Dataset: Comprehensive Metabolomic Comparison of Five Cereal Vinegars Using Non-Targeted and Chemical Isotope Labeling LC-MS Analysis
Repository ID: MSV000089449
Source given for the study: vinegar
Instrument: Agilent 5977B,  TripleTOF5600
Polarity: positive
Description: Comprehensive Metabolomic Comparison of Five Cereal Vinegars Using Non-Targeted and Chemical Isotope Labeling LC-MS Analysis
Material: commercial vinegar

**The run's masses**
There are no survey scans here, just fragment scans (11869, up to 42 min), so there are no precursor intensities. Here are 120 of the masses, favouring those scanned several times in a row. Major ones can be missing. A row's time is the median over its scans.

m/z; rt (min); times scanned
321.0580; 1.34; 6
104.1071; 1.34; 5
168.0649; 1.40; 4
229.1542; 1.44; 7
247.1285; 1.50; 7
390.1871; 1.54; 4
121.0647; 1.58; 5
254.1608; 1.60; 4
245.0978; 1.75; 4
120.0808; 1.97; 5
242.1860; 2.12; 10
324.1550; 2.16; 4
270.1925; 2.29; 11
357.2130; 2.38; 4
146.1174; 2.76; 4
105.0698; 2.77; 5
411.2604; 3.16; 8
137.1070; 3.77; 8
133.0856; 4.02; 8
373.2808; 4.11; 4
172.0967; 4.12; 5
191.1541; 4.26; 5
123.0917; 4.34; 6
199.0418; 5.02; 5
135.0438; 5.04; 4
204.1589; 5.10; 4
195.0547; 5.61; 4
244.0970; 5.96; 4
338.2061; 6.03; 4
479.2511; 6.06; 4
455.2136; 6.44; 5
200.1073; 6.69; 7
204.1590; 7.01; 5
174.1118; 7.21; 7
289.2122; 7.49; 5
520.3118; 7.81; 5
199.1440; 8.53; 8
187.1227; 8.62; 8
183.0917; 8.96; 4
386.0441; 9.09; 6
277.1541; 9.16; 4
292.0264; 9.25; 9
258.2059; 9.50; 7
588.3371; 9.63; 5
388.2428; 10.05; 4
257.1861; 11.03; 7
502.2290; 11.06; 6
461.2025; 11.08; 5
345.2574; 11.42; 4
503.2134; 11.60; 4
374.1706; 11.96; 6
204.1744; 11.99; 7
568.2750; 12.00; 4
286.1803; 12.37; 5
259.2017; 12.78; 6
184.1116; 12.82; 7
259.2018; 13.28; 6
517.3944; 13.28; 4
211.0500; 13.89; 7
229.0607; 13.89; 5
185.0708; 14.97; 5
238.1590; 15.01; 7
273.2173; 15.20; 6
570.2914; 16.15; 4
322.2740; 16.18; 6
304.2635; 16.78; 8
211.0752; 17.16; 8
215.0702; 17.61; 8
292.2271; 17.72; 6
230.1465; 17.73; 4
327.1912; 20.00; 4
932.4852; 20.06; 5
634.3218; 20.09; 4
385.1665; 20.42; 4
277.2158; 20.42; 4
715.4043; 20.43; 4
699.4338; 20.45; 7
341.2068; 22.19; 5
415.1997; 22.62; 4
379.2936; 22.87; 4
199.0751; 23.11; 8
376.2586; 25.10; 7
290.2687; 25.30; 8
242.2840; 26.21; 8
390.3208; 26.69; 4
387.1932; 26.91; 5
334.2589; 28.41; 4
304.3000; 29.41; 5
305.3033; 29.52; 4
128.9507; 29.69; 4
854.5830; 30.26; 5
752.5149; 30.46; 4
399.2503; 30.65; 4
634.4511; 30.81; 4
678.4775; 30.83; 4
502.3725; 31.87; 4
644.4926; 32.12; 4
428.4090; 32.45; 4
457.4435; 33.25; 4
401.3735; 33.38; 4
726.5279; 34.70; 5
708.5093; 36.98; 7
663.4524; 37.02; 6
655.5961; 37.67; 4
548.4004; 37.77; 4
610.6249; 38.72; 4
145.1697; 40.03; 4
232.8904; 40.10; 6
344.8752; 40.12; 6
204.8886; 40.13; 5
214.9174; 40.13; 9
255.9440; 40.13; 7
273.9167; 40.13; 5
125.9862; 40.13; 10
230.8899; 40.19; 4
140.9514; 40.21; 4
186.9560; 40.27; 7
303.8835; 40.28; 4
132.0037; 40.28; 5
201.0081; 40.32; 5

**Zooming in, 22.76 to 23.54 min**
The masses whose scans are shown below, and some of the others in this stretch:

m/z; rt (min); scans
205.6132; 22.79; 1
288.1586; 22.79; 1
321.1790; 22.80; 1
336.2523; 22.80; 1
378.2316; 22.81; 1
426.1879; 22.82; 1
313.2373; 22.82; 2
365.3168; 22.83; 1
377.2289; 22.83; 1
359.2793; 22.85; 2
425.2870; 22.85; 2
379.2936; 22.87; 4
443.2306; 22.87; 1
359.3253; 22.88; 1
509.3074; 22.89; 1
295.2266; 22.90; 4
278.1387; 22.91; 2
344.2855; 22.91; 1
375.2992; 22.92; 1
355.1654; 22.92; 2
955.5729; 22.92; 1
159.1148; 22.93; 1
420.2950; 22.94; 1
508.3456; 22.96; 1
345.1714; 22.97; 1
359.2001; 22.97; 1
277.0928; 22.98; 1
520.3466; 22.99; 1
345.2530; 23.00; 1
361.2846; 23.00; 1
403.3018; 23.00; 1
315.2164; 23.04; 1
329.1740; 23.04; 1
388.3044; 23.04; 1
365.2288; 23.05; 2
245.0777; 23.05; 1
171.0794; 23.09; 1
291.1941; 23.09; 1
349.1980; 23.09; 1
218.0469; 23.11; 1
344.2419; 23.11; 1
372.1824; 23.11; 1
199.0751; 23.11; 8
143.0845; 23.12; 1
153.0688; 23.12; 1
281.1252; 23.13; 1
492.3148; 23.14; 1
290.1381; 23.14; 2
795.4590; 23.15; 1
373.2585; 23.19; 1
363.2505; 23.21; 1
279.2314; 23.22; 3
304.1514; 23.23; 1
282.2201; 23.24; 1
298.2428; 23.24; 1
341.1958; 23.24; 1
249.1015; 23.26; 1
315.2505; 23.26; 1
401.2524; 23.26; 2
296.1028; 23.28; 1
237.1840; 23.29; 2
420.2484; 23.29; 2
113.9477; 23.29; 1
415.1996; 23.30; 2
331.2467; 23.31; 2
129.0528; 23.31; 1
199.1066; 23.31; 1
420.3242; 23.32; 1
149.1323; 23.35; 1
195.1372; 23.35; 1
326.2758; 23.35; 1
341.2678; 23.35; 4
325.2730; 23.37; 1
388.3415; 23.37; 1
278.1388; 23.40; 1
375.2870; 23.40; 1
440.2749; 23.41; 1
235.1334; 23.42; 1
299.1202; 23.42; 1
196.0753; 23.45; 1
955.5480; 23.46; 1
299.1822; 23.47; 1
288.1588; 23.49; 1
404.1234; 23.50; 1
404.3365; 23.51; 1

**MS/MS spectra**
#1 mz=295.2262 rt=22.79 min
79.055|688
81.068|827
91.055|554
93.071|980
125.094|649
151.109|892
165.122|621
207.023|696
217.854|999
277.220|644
By mass alone: 91.055 C7H7+, 79.055 C6H7+.

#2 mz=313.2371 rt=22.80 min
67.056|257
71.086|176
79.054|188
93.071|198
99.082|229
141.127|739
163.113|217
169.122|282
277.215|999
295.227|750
The ion is C18H33O4+.
Assigned peaks: 71.086 C5H11+; 79.054 C6H7+; 93.071 C7H9+; 141.127 C9H17O+; 163.113 C11H15O+; 169.122 C10H17O2+; 277.215 C18H29O2+ (loss of 2 H2O); 295.227 C18H31O3+ (loss of H2O)

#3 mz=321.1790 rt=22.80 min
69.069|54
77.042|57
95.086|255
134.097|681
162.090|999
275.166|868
Ranked ion formulas (unconfirmed): C17H25N2O4+, score 0.55. Top candidate: [M+H]+ of C17H24N2O4. Assuming C17H25N2O4+: peaks explained: 134.097 C9H12N+, 95.086 C7H11+, 69.069 C5H9+.

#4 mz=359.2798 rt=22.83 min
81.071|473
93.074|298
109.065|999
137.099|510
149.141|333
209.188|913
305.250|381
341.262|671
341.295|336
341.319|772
The ion is C20H39O5+. This scan alone may not settle the call. Much of the strong signal is not assigned to this ion.

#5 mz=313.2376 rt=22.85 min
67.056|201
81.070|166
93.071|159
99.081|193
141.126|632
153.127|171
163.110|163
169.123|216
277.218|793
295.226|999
The ion is C18H33O4+.
Assigned peaks: 81.070 C6H9+; 93.071 C7H9+; 99.081 C6H11O+; 153.127 C10H17O+; 169.123 C10H17O2+; 277.218 C18H29O2+ (loss of 2 H2O); 295.226 C18H31O3+ (loss of H2O)

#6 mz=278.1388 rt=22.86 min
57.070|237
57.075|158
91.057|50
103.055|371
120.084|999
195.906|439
By mass alone: 103.055 C8H7+, 57.070 C4H9+.

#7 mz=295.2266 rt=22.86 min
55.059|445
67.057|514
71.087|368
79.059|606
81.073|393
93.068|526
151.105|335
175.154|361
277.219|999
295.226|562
The ion is C18H31O3+. Much of the strong signal is not assigned to this ion.

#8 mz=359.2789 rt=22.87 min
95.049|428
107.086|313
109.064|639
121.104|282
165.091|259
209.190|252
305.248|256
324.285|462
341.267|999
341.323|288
The ion is C20H39O5+.
Assigned peaks: 95.049 C6H7O+; 107.086 C8H11+; 109.064 C7H9O+; 165.091 C10H13O2+; 209.190 C14H25O+; 305.248 C20H33O2+ (loss of 3 H2O); 341.267 C20H37O4+ (loss of H2O)

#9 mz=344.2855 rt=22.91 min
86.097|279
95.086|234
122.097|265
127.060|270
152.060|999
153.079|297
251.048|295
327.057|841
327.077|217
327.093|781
By mass alone: 122.097 C8H12N+, 95.086 C7H11+, 86.097 C5H12N+.

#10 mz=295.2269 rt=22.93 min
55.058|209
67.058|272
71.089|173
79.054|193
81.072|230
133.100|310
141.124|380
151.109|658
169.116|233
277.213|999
By mass alone: 79.054 C6H7+.

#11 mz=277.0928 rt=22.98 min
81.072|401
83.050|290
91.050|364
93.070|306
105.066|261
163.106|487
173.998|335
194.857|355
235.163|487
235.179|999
By mass alone: 93.070 C7H9+, 83.050 C5H7O+.

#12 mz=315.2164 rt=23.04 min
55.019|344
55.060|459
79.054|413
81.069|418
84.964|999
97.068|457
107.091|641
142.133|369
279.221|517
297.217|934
By mass alone: 142.133 C7H16N3+, 79.054 C6H7+.

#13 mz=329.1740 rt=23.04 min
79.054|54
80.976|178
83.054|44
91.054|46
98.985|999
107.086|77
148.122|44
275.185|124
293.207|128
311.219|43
By mass alone: 107.086 C8H11+, 79.054 C6H7+.

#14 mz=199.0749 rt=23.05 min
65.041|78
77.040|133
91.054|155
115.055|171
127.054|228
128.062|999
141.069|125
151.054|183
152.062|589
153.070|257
The ion is C13H11O2+.
Assigned peaks: 91.054 C7H7+; 115.055 C9H7+ (loss of C4H4O2); 127.054 C10H7+ (loss of C3H4O2); 141.069 C11H9+ (loss of C2H2O2); 151.054 C12H7+ (loss of CH4O2); 153.070 C12H9+ (loss of CH2O2)

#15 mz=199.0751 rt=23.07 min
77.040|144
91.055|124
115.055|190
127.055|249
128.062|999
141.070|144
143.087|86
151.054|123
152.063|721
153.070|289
The ion is C13H11O2+.
Assigned peaks: 91.055 C7H7+; 115.055 C9H7+ (loss of C4H4O2); 127.055 C10H7+ (loss of C3H4O2); 141.070 C11H9+ (loss of C2H2O2); 143.087 C11H11+ (loss of C2O2); 151.054 C12H7+ (loss of CH4O2); 153.070 C12H9+ (loss of CH2O2)

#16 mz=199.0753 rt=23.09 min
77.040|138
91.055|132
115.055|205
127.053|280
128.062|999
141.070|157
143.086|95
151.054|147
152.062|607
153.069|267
The ion is C13H11O2+.
Assigned peaks: 91.055 C7H7+; 115.055 C9H7+ (loss of C4H4O2); 127.053 C10H7+ (loss of C3H4O2); 141.070 C11H9+ (loss of C2H2O2); 143.086 C11H11+ (loss of C2O2); 151.054 C12H7+ (loss of CH4O2); 153.069 C12H9+ (loss of CH2O2)

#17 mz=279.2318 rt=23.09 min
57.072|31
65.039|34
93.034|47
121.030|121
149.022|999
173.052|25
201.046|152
Tentative composition C18H31O2+. This spectrum alone may not be enough to confirm it. Much of the strong signal is not assigned to this ion.

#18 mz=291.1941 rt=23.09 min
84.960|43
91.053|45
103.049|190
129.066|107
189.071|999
Not annotated.

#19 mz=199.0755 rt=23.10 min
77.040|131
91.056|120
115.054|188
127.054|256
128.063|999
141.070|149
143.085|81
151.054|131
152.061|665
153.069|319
The ion is C13H11O2+.
Assigned peaks: 77.040 C6H5+; 115.054 C9H7+ (loss of C4H4O2); 127.054 C10H7+ (loss of C3H4O2); 141.070 C11H9+ (loss of C2H2O2); 143.085 C11H11+ (loss of C2O2); 151.054 C12H7+ (loss of CH4O2); 153.069 C12H9+ (loss of CH2O2)

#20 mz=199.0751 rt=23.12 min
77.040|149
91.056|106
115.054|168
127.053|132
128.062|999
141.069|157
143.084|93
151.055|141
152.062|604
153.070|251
The ion is C13H11O2+.
Assigned peaks: 115.054 C9H7+ (loss of C4H4O2); 141.069 C11H9+ (loss of C2H2O2); 151.055 C12H7+ (loss of CH4O2); 153.070 C12H9+ (loss of CH2O2)

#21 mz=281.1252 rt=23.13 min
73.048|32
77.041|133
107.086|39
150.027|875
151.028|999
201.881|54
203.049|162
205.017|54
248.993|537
The ion is C15H18N2NaO2+. Another ion of the same compound would help confirm this.

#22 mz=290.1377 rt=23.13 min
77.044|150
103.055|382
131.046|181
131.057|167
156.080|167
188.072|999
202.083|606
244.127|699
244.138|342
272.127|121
Likely formula C16H19NO4 ([M+H]+, ion C16H20NO4+). Much of the strong signal is not assigned to this ion.

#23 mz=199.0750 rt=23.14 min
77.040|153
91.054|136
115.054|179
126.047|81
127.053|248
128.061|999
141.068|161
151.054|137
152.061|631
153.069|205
The ion is C13H11O2+.
Assigned peaks: 77.040 C6H5+; 91.054 C7H7+; 115.054 C9H7+ (loss of C4H4O2); 127.053 C10H7+ (loss of C3H4O2); 151.054 C12H7+ (loss of CH4O2); 153.069 C12H9+ (loss of CH2O2)

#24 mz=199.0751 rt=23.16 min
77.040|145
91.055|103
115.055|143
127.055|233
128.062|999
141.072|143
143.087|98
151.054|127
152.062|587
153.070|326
The ion is C13H11O2+.
Assigned peaks: 91.055 C7H7+; 115.055 C9H7+ (loss of C4H4O2); 127.055 C10H7+ (loss of C3H4O2); 151.054 C12H7+ (loss of CH4O2); 153.070 C12H9+ (loss of CH2O2)

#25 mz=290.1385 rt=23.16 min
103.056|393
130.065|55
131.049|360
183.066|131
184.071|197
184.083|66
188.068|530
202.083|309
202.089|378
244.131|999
Tentative composition C16H20NO4+. This scan alone may not settle the call.

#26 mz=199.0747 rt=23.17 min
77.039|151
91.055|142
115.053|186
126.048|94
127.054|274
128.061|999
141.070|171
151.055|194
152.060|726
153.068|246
By mass alone: 141.070 C11H9+, 91.055 C7H7+, 77.039 C6H5+.

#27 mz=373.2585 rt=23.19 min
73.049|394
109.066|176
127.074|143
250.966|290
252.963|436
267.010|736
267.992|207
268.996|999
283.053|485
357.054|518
By mass alone: 109.066 C7H9O+.

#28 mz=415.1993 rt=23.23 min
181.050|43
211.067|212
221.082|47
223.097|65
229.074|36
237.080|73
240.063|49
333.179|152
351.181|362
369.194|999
Precursor loses CH2O2 to 369.194. Ranked ion formulas (unconfirmed): C19H32N2O6P+, score 0.16.

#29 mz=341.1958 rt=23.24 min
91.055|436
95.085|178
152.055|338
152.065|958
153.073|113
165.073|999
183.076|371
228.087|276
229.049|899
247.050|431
By mass alone: 91.055 C7H7+.

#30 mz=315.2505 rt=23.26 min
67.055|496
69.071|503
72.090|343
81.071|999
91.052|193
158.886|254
By mass alone: 81.071 C6H9+, 67.055 C5H7+.

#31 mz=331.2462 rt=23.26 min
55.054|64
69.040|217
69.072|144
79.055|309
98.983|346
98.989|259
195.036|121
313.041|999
Tentative composition C18H35O5+. This scan alone may not settle the call.

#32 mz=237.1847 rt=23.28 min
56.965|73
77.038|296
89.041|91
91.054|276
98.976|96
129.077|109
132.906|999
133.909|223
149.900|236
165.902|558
Tentative composition C15H25O2+. Much of the strong signal is not assigned to this ion.

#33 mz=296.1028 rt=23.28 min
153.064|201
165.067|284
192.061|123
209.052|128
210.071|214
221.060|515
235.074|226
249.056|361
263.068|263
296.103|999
Tentative composition C16H14N3O3+.

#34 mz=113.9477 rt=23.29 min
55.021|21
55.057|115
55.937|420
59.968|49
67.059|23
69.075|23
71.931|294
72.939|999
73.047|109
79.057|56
Reads as inorganic or metal-containing ion.

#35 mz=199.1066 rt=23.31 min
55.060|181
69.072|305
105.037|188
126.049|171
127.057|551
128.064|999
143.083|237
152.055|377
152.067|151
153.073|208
No confident match or formula.

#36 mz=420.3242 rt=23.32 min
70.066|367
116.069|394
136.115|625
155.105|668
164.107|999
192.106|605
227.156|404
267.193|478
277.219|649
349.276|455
By mass alone: 70.066 C4H8N+.

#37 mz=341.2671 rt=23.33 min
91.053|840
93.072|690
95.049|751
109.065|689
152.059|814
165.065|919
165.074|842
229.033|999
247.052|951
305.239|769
Tentative composition C20H37O4+. This scan alone may not settle the call.

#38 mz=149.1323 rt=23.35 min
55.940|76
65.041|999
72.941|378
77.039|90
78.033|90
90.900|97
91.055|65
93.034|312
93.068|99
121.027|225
Tentative composition C11H17+. This spectrum alone may not be enough to confirm it. Much of the strong signal is not assigned to this ion.

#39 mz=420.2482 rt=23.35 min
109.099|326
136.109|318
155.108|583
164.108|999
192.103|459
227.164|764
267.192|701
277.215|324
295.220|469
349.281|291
No annotation.

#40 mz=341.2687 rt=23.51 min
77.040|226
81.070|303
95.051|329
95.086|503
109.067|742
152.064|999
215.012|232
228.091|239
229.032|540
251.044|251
Tentative composition C20H37O4+. Much of the strong signal is not assigned to this ion.

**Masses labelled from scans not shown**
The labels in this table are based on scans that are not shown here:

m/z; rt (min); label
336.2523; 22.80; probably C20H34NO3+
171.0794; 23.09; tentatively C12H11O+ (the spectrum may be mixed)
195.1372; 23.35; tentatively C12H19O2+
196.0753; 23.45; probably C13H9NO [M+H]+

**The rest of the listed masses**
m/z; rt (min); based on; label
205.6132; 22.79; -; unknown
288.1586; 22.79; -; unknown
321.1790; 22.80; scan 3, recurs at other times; unknown (perhaps background, or a peak's tail)
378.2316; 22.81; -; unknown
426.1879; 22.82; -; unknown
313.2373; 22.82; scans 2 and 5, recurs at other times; C18H33O4+ (perhaps background, or a peak's tail)
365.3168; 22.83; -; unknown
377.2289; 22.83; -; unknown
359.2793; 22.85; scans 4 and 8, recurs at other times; probably C20H39O5+ (the spectrum may be mixed) (perhaps background, or a peak's tail)
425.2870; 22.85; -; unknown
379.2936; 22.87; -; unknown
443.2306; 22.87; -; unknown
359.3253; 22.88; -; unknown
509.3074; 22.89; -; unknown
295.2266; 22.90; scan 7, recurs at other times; probably C18H31O3+ (the spectrum may be mixed) (perhaps background, or a peak's tail)
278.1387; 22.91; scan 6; unknown
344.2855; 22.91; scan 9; unknown
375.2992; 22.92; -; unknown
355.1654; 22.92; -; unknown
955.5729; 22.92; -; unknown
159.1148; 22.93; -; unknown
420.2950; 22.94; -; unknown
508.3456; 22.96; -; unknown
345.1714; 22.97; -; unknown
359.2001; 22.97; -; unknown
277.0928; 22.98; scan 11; unknown
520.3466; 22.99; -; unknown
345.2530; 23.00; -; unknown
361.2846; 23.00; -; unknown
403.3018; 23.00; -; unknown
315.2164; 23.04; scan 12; unknown
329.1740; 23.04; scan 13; unknown
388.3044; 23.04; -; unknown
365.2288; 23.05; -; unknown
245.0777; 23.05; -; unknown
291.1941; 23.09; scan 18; unknown
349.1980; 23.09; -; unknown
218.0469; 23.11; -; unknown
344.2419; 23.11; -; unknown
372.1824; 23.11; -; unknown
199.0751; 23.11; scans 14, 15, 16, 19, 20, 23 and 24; C13H11O2+
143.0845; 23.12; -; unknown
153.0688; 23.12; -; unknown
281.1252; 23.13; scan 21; probably C15H18N2NaO2+
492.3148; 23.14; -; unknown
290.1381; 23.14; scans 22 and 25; probably C16H19NO4 [M+H]+ (the spectrum may be mixed)
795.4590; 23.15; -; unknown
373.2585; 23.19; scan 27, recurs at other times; unknown (perhaps background, or a peak's tail)
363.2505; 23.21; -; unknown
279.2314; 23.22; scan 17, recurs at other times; tentatively C18H31O2+ (the spectrum may be mixed) (perhaps background, or a peak's tail)
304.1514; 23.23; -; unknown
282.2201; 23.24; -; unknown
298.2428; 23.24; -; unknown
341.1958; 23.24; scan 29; unknown
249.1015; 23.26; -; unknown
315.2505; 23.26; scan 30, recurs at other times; unknown (perhaps background, or a peak's tail)
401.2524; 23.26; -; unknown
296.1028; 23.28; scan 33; tentatively C16H14N3O3+
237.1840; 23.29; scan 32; tentatively C15H25O2+ (the spectrum may be mixed)
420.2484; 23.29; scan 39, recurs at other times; unknown (perhaps background, or a peak's tail)
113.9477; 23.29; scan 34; probably an inorganic or metal-containing ion
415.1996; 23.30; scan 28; unknown
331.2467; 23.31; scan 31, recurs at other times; tentatively C18H35O5+ (perhaps background, or a peak's tail)
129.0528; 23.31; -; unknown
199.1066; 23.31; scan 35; unknown
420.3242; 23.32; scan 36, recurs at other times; unknown (perhaps background, or a peak's tail)
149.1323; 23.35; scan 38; tentatively C11H17+ (the spectrum may be mixed)
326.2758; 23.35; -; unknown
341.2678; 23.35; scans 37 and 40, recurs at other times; tentatively C20H37O4+ (perhaps background, or a peak's tail)
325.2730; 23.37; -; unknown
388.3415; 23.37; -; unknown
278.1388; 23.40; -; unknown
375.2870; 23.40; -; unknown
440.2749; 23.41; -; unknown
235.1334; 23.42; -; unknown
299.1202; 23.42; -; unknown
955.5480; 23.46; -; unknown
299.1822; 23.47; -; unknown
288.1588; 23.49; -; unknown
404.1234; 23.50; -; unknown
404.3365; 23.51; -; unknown